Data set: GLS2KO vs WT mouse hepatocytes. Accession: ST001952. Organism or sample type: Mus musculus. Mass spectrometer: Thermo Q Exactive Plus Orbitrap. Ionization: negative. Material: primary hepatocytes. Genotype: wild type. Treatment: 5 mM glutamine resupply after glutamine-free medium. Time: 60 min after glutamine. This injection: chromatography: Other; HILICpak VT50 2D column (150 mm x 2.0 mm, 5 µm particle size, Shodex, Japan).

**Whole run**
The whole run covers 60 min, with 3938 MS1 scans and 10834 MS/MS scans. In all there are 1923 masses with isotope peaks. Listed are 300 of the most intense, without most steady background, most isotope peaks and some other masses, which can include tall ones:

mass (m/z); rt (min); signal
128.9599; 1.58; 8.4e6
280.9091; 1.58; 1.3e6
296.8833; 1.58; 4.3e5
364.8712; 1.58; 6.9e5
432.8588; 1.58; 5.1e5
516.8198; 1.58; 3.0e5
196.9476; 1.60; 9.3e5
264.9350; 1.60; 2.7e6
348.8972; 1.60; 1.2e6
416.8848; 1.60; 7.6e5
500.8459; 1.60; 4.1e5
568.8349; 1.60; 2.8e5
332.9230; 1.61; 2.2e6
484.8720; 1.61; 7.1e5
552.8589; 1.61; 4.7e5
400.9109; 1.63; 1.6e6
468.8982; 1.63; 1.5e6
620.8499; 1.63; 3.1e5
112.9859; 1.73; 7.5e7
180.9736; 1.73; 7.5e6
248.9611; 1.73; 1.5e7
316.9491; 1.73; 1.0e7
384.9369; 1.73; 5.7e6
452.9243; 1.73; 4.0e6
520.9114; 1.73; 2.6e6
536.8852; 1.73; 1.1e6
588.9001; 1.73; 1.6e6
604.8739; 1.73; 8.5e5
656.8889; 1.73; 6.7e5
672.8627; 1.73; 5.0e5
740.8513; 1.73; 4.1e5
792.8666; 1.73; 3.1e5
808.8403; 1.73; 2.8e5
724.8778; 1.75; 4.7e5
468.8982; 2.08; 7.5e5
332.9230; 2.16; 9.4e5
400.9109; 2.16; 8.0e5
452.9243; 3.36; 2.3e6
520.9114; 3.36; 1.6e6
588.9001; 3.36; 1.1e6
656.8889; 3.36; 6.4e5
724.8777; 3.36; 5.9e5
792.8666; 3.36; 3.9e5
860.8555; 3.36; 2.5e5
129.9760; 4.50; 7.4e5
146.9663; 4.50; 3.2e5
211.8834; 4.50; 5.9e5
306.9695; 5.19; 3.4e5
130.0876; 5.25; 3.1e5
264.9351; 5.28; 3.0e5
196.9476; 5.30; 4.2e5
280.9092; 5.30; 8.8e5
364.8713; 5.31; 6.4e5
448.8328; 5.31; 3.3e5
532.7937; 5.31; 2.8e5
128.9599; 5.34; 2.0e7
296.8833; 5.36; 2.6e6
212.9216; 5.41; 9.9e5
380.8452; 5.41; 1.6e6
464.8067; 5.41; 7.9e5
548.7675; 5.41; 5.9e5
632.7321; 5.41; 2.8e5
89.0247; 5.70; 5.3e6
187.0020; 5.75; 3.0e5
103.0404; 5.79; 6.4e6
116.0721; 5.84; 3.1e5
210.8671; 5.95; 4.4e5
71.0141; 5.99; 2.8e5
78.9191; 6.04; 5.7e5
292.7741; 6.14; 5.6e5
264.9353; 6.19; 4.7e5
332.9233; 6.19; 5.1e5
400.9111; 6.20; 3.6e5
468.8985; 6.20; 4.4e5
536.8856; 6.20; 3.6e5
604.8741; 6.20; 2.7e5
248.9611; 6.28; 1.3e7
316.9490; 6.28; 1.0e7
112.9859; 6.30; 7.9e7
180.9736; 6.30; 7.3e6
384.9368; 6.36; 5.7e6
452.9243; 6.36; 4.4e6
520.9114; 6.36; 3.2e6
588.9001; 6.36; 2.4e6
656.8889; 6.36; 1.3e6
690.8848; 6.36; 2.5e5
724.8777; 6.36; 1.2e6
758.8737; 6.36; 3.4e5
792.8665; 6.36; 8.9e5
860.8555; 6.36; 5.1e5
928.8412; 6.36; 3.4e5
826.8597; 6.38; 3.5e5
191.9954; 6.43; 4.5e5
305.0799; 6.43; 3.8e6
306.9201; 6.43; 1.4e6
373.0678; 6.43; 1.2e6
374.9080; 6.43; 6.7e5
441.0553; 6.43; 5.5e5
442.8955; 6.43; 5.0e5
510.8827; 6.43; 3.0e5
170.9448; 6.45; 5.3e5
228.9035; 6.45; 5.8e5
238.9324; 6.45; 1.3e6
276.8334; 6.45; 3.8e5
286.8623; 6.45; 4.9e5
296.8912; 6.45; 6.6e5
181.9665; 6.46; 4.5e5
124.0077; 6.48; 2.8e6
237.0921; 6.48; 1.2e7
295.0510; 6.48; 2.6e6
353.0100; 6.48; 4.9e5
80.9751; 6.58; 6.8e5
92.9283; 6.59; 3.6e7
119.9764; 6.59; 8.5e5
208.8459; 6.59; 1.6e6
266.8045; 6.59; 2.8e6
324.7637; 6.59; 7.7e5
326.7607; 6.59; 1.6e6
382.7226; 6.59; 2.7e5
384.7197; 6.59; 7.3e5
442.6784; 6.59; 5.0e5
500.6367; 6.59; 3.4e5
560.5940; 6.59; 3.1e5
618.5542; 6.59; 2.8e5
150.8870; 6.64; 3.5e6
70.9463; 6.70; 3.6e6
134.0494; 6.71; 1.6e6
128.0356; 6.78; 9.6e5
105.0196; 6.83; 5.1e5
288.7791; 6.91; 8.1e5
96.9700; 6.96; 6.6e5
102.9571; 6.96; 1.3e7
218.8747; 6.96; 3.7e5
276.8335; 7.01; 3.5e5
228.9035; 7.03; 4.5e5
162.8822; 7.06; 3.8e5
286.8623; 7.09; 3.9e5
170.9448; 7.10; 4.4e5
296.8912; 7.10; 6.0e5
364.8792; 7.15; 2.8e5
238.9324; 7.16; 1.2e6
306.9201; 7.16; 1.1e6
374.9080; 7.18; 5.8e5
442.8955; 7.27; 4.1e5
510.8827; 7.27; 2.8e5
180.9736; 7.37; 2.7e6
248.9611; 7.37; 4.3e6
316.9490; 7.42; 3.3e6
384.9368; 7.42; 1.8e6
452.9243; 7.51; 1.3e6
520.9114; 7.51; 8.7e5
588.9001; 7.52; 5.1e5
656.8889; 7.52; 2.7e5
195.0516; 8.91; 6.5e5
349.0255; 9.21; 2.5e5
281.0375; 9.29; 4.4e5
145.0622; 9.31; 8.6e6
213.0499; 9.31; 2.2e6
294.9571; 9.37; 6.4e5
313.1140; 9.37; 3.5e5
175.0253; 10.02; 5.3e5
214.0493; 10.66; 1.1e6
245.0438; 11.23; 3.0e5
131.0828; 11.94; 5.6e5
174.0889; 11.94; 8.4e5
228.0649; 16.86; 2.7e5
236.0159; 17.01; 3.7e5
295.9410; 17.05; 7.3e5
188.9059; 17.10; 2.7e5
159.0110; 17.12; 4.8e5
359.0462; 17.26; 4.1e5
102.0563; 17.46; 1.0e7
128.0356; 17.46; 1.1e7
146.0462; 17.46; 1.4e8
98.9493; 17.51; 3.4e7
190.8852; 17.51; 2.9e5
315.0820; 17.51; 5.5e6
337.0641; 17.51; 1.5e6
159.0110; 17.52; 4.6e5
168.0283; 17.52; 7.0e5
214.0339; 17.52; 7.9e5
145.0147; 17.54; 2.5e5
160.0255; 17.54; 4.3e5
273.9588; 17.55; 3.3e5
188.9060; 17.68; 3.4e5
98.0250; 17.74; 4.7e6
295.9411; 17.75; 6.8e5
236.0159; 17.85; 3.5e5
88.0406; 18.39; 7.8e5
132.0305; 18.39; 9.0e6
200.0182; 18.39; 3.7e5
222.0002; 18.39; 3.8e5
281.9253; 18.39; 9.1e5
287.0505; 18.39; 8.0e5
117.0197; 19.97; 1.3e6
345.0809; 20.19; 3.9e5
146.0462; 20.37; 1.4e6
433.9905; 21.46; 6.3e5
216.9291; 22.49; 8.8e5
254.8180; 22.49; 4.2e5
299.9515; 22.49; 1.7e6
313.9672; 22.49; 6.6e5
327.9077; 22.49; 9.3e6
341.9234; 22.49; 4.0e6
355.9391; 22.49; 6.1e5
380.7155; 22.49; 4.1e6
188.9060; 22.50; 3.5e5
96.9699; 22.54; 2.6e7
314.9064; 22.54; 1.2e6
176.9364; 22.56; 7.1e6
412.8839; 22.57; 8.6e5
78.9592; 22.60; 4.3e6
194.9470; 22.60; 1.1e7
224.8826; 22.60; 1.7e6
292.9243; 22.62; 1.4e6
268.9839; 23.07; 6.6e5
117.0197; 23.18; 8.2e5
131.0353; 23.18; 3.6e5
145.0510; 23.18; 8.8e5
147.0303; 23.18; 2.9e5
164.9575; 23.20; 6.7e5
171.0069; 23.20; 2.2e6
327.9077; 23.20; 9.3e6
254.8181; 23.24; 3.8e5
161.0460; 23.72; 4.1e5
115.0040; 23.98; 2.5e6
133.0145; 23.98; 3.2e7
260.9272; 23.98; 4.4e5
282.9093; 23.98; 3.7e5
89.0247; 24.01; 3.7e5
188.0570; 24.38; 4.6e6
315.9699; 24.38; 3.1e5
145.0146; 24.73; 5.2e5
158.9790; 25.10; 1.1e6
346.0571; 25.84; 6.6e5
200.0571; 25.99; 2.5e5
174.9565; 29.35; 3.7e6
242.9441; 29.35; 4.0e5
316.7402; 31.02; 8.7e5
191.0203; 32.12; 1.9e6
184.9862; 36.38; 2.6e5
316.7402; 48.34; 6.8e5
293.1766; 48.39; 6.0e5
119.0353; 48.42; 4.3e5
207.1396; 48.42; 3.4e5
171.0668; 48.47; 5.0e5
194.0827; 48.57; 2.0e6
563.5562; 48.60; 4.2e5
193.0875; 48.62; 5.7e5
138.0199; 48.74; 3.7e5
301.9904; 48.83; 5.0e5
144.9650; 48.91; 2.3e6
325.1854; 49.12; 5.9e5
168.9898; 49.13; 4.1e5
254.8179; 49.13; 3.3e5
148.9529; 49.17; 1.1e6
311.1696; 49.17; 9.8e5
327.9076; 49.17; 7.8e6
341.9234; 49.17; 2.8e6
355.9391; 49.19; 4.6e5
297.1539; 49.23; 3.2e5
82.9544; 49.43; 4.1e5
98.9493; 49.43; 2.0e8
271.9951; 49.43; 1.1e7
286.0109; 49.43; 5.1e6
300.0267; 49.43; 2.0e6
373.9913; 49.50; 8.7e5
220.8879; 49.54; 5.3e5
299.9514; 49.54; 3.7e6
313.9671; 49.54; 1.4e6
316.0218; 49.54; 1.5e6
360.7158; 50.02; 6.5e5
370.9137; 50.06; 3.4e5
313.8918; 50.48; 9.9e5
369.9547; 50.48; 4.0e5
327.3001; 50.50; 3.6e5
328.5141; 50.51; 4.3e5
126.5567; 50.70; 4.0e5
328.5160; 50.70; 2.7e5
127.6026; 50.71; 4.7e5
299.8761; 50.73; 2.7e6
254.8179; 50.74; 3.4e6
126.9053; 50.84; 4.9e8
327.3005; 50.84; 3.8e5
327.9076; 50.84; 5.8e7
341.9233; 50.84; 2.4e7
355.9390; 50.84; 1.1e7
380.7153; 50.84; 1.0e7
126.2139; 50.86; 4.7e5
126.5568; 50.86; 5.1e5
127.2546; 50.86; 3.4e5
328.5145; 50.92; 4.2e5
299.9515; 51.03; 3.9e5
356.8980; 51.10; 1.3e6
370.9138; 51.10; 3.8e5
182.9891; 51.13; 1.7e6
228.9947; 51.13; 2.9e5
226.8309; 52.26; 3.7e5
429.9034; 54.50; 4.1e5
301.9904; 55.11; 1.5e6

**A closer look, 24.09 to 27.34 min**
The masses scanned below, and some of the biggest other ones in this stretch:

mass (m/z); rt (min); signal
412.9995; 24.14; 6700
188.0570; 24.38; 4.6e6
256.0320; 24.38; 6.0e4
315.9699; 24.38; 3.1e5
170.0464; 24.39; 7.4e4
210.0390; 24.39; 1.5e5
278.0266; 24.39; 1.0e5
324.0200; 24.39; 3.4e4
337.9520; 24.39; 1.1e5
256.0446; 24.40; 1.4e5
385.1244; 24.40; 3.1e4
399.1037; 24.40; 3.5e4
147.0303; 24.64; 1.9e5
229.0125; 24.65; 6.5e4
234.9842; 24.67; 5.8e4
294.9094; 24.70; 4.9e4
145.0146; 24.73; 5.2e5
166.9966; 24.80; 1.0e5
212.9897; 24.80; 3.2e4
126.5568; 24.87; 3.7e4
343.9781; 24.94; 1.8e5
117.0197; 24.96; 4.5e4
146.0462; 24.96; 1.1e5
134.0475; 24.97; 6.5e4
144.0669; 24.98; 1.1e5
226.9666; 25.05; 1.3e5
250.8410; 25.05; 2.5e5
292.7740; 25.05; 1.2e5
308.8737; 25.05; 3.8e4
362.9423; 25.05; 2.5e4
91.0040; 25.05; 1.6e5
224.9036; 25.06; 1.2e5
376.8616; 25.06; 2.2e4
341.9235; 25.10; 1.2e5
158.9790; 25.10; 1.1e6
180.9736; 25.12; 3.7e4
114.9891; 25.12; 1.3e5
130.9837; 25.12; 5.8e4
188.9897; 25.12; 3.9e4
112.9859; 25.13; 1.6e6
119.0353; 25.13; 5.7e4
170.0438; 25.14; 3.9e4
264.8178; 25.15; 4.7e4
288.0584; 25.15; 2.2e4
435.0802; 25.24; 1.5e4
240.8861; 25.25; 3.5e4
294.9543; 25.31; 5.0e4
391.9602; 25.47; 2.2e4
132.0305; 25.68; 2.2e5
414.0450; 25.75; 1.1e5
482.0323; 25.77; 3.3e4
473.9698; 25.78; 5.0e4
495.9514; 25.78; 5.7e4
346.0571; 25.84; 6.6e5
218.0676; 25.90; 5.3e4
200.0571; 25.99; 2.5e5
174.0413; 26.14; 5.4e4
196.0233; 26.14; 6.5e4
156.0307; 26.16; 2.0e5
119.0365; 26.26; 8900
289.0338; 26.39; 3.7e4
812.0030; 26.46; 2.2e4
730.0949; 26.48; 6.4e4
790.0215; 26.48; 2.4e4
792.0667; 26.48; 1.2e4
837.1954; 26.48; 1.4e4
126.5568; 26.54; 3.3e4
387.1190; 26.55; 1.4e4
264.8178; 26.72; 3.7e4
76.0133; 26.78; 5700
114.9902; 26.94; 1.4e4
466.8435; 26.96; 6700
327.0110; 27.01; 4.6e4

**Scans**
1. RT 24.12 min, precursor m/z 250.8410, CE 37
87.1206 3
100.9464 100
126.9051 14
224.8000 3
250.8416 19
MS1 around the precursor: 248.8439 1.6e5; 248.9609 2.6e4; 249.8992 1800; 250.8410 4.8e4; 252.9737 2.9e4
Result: Reads as inorganic or metal-containing ion. Confidence 0.65.

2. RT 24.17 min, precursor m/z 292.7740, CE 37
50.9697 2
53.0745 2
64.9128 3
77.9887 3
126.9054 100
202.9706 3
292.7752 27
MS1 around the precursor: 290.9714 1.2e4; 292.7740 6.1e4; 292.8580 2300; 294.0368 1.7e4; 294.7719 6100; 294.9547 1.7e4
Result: Reads as inorganic or metal-containing ion. Confidence 0.65.

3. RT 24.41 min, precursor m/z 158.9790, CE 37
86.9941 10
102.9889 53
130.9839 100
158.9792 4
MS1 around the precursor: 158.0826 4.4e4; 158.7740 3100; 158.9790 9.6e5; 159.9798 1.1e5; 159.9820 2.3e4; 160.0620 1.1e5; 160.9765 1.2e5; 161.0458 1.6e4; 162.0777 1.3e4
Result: Probably not a sample metabolite as such: magnesium adduct ion, MgC3H3O6-. Confidence 0.86.

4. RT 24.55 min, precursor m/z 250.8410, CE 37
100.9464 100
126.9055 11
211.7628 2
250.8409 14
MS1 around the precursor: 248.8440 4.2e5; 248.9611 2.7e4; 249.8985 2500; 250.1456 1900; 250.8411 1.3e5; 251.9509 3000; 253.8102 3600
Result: Reads as inorganic or metal-containing ion. Confidence 0.65.

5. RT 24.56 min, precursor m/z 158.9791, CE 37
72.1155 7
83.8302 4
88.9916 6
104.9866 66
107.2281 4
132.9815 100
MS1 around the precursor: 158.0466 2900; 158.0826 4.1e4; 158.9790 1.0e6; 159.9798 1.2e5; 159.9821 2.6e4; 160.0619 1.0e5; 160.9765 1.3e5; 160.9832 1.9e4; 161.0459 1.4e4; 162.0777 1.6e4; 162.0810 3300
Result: Reads as inorganic or metal-containing ion. Confidence 0.80.

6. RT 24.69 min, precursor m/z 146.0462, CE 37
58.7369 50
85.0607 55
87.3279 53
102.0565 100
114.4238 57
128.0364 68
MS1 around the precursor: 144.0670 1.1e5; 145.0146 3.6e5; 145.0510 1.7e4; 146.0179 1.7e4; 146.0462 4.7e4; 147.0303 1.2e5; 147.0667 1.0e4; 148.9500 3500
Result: Likely formula C5H9NO4 ([M-H]-, ion C5H8NO4-). Some main peaks are unassigned, so the spectrum may be mixed.

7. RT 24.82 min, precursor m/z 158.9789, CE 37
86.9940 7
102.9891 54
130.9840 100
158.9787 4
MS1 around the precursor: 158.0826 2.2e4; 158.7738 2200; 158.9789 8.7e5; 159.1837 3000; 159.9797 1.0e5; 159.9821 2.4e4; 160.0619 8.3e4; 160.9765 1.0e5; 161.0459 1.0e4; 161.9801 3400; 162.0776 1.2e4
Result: Probably not a sample metabolite as such: magnesium adduct ion, MgC3H3O6-. Confidence 0.86.

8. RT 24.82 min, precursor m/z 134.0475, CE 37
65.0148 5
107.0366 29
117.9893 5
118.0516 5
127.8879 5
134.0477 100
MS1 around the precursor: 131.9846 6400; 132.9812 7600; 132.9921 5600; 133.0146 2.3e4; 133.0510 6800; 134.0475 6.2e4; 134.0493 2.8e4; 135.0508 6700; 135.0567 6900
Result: Likely Adenine, Nc1nc[nH]c2ncnc1-2 (C5H5N5, [M-H]-). Confidence 0.90.
Fragment ions:
- m/z 134.0477 C5H4N5- precursor
- m/z 107.0366 C4H3N4- loss of HCN
- m/z 65.0148 C3HN2- loss of C2H3N3
Structure candidates for C5H5N5 [M-H]-, most likely first:
- Adenine, Nc1nc[nH]c2ncnc1-2 90%
- other 10%

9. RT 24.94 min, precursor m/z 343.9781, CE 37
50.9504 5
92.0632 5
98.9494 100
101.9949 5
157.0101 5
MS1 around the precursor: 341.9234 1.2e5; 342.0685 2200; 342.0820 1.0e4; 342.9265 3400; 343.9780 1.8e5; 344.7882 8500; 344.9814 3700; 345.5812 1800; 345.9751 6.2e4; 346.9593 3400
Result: Reads as inorganic or metal-containing ion. Confidence 0.65.

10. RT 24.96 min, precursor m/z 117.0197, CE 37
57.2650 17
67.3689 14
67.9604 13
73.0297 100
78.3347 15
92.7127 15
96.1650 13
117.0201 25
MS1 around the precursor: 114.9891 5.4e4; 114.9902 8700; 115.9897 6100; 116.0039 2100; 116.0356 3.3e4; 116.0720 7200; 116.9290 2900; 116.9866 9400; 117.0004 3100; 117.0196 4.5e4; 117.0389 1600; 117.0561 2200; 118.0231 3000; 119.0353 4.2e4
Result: The ion is C4H5O4-. This scan alone may not settle the call. Confidence 0.98.
Fragment ions:
- m/z 117.0201 C4H5O4- precursor
- m/z 73.0297 C3H5O2- loss of CO2

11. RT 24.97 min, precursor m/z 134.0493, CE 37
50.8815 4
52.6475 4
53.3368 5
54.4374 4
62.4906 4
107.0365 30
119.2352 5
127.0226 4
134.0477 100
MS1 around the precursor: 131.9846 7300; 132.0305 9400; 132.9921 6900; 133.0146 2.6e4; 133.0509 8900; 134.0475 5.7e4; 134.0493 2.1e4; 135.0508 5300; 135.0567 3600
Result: Likely formula C5H5N5 ([M-H]-, ion C5H4N5-).

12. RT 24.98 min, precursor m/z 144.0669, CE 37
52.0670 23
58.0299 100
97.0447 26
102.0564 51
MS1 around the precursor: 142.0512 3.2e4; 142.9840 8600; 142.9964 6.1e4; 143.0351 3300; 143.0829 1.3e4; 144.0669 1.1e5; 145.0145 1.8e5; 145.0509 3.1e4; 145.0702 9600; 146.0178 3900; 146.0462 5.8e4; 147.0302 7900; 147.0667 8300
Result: Tentatively 4-acetamidobutanoate, CC(=O)NCCCC(=O)O or a related isomer (C6H11NO3, [M-H]-). Confidence 0.53.
Fragment ions:
- m/z 102.0564 C4H8NO2- loss of C2H2O
- m/z 58.0299 C2H4NO- loss of C4H6O2
Structure candidates for C6H11NO3 [M-H]-, most likely first:
- 4-acetamidobutanoate, CC(=O)NCCCC(=O)O 48%
- 2-acetamidobutanoic acid, CCC(NC(C)=O)C(=O)O 13%
- other 39%

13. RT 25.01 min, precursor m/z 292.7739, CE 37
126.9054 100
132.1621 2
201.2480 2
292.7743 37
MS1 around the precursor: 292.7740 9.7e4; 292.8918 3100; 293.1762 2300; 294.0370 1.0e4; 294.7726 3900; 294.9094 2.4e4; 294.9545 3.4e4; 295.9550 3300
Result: Reads as inorganic or metal-containing ion. Confidence 0.65.

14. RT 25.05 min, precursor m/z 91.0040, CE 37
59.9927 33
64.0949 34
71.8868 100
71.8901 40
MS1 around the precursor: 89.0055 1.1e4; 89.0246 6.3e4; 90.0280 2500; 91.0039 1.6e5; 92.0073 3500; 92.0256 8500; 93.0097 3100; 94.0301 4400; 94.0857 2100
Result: Ion formula probably C2H3O4-. Some main peaks are unassigned, so the spectrum may be mixed.

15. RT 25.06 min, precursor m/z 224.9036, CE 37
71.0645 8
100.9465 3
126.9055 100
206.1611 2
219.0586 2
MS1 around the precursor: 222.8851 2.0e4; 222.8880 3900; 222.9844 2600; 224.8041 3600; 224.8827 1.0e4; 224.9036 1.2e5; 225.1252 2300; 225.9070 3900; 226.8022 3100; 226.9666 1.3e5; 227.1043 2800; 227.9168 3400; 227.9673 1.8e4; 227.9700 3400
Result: Reads as inorganic or metal-containing ion. Confidence 0.65.

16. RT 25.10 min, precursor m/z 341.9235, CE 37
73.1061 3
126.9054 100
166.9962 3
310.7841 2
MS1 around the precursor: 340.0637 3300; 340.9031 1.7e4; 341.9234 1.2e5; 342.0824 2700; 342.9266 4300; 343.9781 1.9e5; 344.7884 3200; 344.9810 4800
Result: Reads as inorganic or metal-containing ion. Confidence 0.65.

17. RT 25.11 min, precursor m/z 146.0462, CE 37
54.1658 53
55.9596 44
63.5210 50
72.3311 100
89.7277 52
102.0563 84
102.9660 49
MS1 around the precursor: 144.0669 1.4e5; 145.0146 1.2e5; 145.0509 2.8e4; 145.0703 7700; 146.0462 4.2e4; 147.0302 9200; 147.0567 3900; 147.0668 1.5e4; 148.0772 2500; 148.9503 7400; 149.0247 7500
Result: Likely formula C5H9NO4 ([M-H]-, ion C5H8NO4-). Some main peaks are unassigned, so the spectrum may be mixed.

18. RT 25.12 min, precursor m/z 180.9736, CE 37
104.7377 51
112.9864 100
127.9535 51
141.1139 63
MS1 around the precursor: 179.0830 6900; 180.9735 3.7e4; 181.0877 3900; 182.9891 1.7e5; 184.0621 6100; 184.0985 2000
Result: Ion formula probably C3HF3NaO4-. Another ion of the same compound would help confirm this. Some main peaks are unassigned, so the spectrum may be mixed.

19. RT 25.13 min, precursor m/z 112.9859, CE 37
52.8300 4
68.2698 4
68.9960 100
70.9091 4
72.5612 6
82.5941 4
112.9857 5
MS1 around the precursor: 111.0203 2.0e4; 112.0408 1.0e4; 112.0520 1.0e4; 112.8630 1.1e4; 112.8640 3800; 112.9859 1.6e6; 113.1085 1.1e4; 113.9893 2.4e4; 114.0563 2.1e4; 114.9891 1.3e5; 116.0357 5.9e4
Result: Likely formula C2HF3O2 ([M-H]-, ion C2F3O2-). This scan alone may not settle the call. Confidence 0.92.
Fragment ions:
- m/z 112.9857 C2F3O2- precursor
- m/z 68.9960 CF3- loss of CO2
Structure candidates for C2HF3O2 [M-H]-, most likely first:
- Trifluoroacetic acid, O=C(O)C(F)(F)F 44%
- 2,2-difluoro-2-hydroxyacetyl fluoride, O=C(F)C(O)(F)F 13%
- fluoro 2,2-difluoroacetate, O=C(OF)C(F)F 3%
- other 40%

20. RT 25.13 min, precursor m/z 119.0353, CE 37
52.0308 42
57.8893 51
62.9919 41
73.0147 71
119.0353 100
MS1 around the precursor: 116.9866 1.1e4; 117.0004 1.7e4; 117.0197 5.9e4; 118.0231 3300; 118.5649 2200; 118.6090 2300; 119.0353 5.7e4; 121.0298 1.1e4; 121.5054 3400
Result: The ion is C4H7O4-. Some main peaks are unassigned, so the spectrum may be mixed.

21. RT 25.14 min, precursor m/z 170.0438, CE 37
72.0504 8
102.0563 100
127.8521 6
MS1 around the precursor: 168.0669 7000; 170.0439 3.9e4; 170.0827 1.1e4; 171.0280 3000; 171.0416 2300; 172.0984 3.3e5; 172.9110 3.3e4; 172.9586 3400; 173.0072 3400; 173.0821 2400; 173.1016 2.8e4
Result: Ion formula probably C5H9NNaO4-. Another ion of the same compound would help confirm this. Confidence 0.81.
Fragment ions:
- m/z 102.0563 C4H8NO2- loss of CHNaO2

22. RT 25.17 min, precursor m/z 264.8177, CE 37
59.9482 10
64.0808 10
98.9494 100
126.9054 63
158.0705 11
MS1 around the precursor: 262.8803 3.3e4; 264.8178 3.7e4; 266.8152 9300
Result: Reads as inorganic or metal-containing ion. Confidence 0.65.

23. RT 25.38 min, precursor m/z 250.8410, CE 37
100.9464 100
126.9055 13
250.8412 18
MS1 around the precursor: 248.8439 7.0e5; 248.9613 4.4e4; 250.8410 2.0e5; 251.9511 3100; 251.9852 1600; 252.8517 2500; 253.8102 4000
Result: Reads as inorganic or metal-containing ion. Confidence 0.65.

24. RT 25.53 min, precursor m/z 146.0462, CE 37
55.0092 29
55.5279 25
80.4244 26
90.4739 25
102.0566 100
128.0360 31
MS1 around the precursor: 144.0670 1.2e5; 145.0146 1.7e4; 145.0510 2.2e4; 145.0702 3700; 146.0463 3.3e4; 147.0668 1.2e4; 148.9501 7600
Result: glutamic acid, NC(CCC(=O)O)C(=O)O; C5H9NO4, [M-H]-. No standard was run. Confidence 0.93. Likely class: Carboxylic acids and derivatives.
Fragment ions:
- m/z 128.0360 C5H6NO3- loss of H2O
- m/z 102.0566 C4H8NO2- loss of CO2
Structure candidates for C5H9NO4 [M-H]-, most likely first:
- glutamic acid, NC(CCC(=O)O)C(=O)O 93%
- other 7%

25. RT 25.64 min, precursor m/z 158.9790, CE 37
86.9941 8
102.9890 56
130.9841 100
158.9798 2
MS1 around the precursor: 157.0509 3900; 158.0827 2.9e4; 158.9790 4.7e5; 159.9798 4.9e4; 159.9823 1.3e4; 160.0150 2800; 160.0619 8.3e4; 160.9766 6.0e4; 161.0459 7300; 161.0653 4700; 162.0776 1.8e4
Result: Probably not a sample metabolite as such: magnesium adduct ion, MgC3H3O6-. Confidence 0.86.

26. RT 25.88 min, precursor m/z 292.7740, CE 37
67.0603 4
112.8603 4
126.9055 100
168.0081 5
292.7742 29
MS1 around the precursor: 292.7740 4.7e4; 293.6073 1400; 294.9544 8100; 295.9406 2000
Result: Reads as inorganic or metal-containing ion. Confidence 0.65.

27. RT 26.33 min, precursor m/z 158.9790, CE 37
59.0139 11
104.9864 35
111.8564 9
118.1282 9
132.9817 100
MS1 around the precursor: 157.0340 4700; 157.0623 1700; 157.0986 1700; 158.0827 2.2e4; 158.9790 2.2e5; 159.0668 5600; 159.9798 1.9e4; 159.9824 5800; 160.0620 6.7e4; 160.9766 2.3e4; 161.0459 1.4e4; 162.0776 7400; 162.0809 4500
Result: Reads as inorganic or metal-containing ion. Confidence 0.80.

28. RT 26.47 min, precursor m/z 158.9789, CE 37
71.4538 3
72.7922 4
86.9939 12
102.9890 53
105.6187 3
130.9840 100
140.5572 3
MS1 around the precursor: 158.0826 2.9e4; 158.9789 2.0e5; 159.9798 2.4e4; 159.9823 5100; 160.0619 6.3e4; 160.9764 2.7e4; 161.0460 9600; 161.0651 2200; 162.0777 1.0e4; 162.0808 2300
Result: Probably not a sample metabolite as such: magnesium adduct ion, MgC3H3O6-. Confidence 0.86.

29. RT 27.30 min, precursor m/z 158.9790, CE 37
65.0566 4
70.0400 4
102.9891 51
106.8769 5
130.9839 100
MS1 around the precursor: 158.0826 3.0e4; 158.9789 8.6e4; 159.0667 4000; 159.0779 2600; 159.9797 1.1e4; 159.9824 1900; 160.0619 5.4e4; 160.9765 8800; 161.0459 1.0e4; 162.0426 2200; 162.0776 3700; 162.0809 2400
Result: Probably not a sample metabolite as such: magnesium adduct ion, MgC3H3O6-. This scan alone may not settle the call. Confidence 0.84.

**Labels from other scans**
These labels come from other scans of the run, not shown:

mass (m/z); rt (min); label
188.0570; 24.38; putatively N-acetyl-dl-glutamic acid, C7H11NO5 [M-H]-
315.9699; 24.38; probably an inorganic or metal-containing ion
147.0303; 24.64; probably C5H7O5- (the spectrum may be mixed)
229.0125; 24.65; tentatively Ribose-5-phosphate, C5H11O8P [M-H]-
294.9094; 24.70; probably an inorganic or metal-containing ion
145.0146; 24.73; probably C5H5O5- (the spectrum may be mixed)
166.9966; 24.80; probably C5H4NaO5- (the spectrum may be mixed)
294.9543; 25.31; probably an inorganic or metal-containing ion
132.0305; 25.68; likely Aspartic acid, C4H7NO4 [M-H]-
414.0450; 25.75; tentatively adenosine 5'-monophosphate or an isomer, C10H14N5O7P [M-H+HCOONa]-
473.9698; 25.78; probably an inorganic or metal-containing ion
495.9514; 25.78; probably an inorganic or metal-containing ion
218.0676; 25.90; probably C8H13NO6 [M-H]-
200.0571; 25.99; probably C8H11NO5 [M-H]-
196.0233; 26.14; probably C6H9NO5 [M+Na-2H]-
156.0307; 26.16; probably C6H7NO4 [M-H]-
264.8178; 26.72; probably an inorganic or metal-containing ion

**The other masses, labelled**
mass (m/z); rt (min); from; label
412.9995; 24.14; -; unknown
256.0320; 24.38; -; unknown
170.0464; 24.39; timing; probably [M-H-H2O]- of the molecule that gives 188.0570 (putatively N-acetyl-dl-glutamic acid)
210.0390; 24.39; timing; probably [M+Na-2H]- of the molecule that gives 188.0570 (putatively N-acetyl-dl-glutamic acid)
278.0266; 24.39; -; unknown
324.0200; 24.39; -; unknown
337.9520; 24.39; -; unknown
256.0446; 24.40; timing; probably [M-H+HCOONa]- of the molecule that gives 188.0570 (putatively N-acetyl-dl-glutamic acid)
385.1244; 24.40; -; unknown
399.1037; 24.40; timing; probably [2M+Na-2H]- of the molecule that gives 188.0570 (putatively N-acetyl-dl-glutamic acid)
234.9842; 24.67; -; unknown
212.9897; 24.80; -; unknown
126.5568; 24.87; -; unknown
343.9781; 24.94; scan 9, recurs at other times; probably an inorganic or metal-containing ion (perhaps background, or a peak's tail)
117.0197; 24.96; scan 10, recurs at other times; probably C4H5O4- (perhaps background, or a peak's tail)
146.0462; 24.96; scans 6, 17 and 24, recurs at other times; glutamic acid, C5H9NO4 [M-H]- (perhaps background, or a peak's tail)
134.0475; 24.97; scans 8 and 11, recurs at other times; likely Adenine, C5H5N5 [M-H]- (perhaps background, or a peak's tail)
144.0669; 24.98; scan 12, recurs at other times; tentatively 4-acetamidobutanoate or an isomer, C6H11NO3 [M-H]- (perhaps background, or a peak's tail)
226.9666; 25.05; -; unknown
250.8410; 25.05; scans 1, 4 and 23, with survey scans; probably an isotope peak of 248.8439
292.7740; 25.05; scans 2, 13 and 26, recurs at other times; probably an inorganic or metal-containing ion (perhaps background, or a peak's tail)
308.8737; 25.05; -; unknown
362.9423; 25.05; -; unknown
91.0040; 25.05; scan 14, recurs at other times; tentatively C2H3O4- (the spectrum may be mixed) (perhaps background, or a peak's tail)
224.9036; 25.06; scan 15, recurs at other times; probably an inorganic or metal-containing ion (perhaps background, or a peak's tail)
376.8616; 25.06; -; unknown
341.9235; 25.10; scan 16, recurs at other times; probably an inorganic or metal-containing ion (perhaps background, or a peak's tail)
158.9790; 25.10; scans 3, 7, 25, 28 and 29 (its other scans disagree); probably a magnesium adduct ion
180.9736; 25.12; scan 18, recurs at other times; tentatively C3HF3NaO4- (the spectrum may be mixed) (perhaps background, or a peak's tail)
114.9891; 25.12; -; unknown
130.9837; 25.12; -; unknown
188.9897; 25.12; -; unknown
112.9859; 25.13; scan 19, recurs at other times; probably C2HF3O2 [M-H]- (perhaps background, or a peak's tail)
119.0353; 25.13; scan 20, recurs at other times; probably C4H7O4- (the spectrum may be mixed) (perhaps background, or a peak's tail)
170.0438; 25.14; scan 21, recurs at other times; tentatively C5H9NNaO4- (perhaps background, or a peak's tail)
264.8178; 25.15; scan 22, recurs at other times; probably an inorganic or metal-containing ion (perhaps background, or a peak's tail)
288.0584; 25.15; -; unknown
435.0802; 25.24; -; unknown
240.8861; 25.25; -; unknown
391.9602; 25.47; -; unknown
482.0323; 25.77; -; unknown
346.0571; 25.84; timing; probably [M-H]- of the molecule that gives 414.0450 (tentatively adenosine 5'-monophosphate or an isomer)
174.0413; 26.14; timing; probably [M-H]- of the molecule that gives 196.0233 (C6H9NO5)
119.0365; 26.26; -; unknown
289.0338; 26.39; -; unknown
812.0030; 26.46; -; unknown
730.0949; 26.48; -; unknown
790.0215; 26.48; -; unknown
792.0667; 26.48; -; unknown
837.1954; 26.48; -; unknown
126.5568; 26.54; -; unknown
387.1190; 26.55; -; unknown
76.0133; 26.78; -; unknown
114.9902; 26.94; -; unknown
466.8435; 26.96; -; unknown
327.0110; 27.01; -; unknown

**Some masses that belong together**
- At 24.38 min, 5 masses probably come from one molecule, putatively N-acetyl-dl-glutamic acid (C7H11NO5): 188.0570 [M-H]-, 210.0390 [M+Na-2H]-, 256.0446 [M-H+HCOONa]-, 170.0464 [M-H-H2O]- and 399.1037 [2M+Na-2H]-.
- At 25.75 min, 2 masses probably come from one molecule, tentatively adenosine 5'-monophosphate or an isomer (C10H14N5O7P): 414.0450 [M-H+HCOONa]- and 346.0571 [M-H]-.
- At 26.14 min, 2 masses probably come from one molecule, C6H9NO5: 196.0233 [M+Na-2H]- and 174.0413 [M-H]-.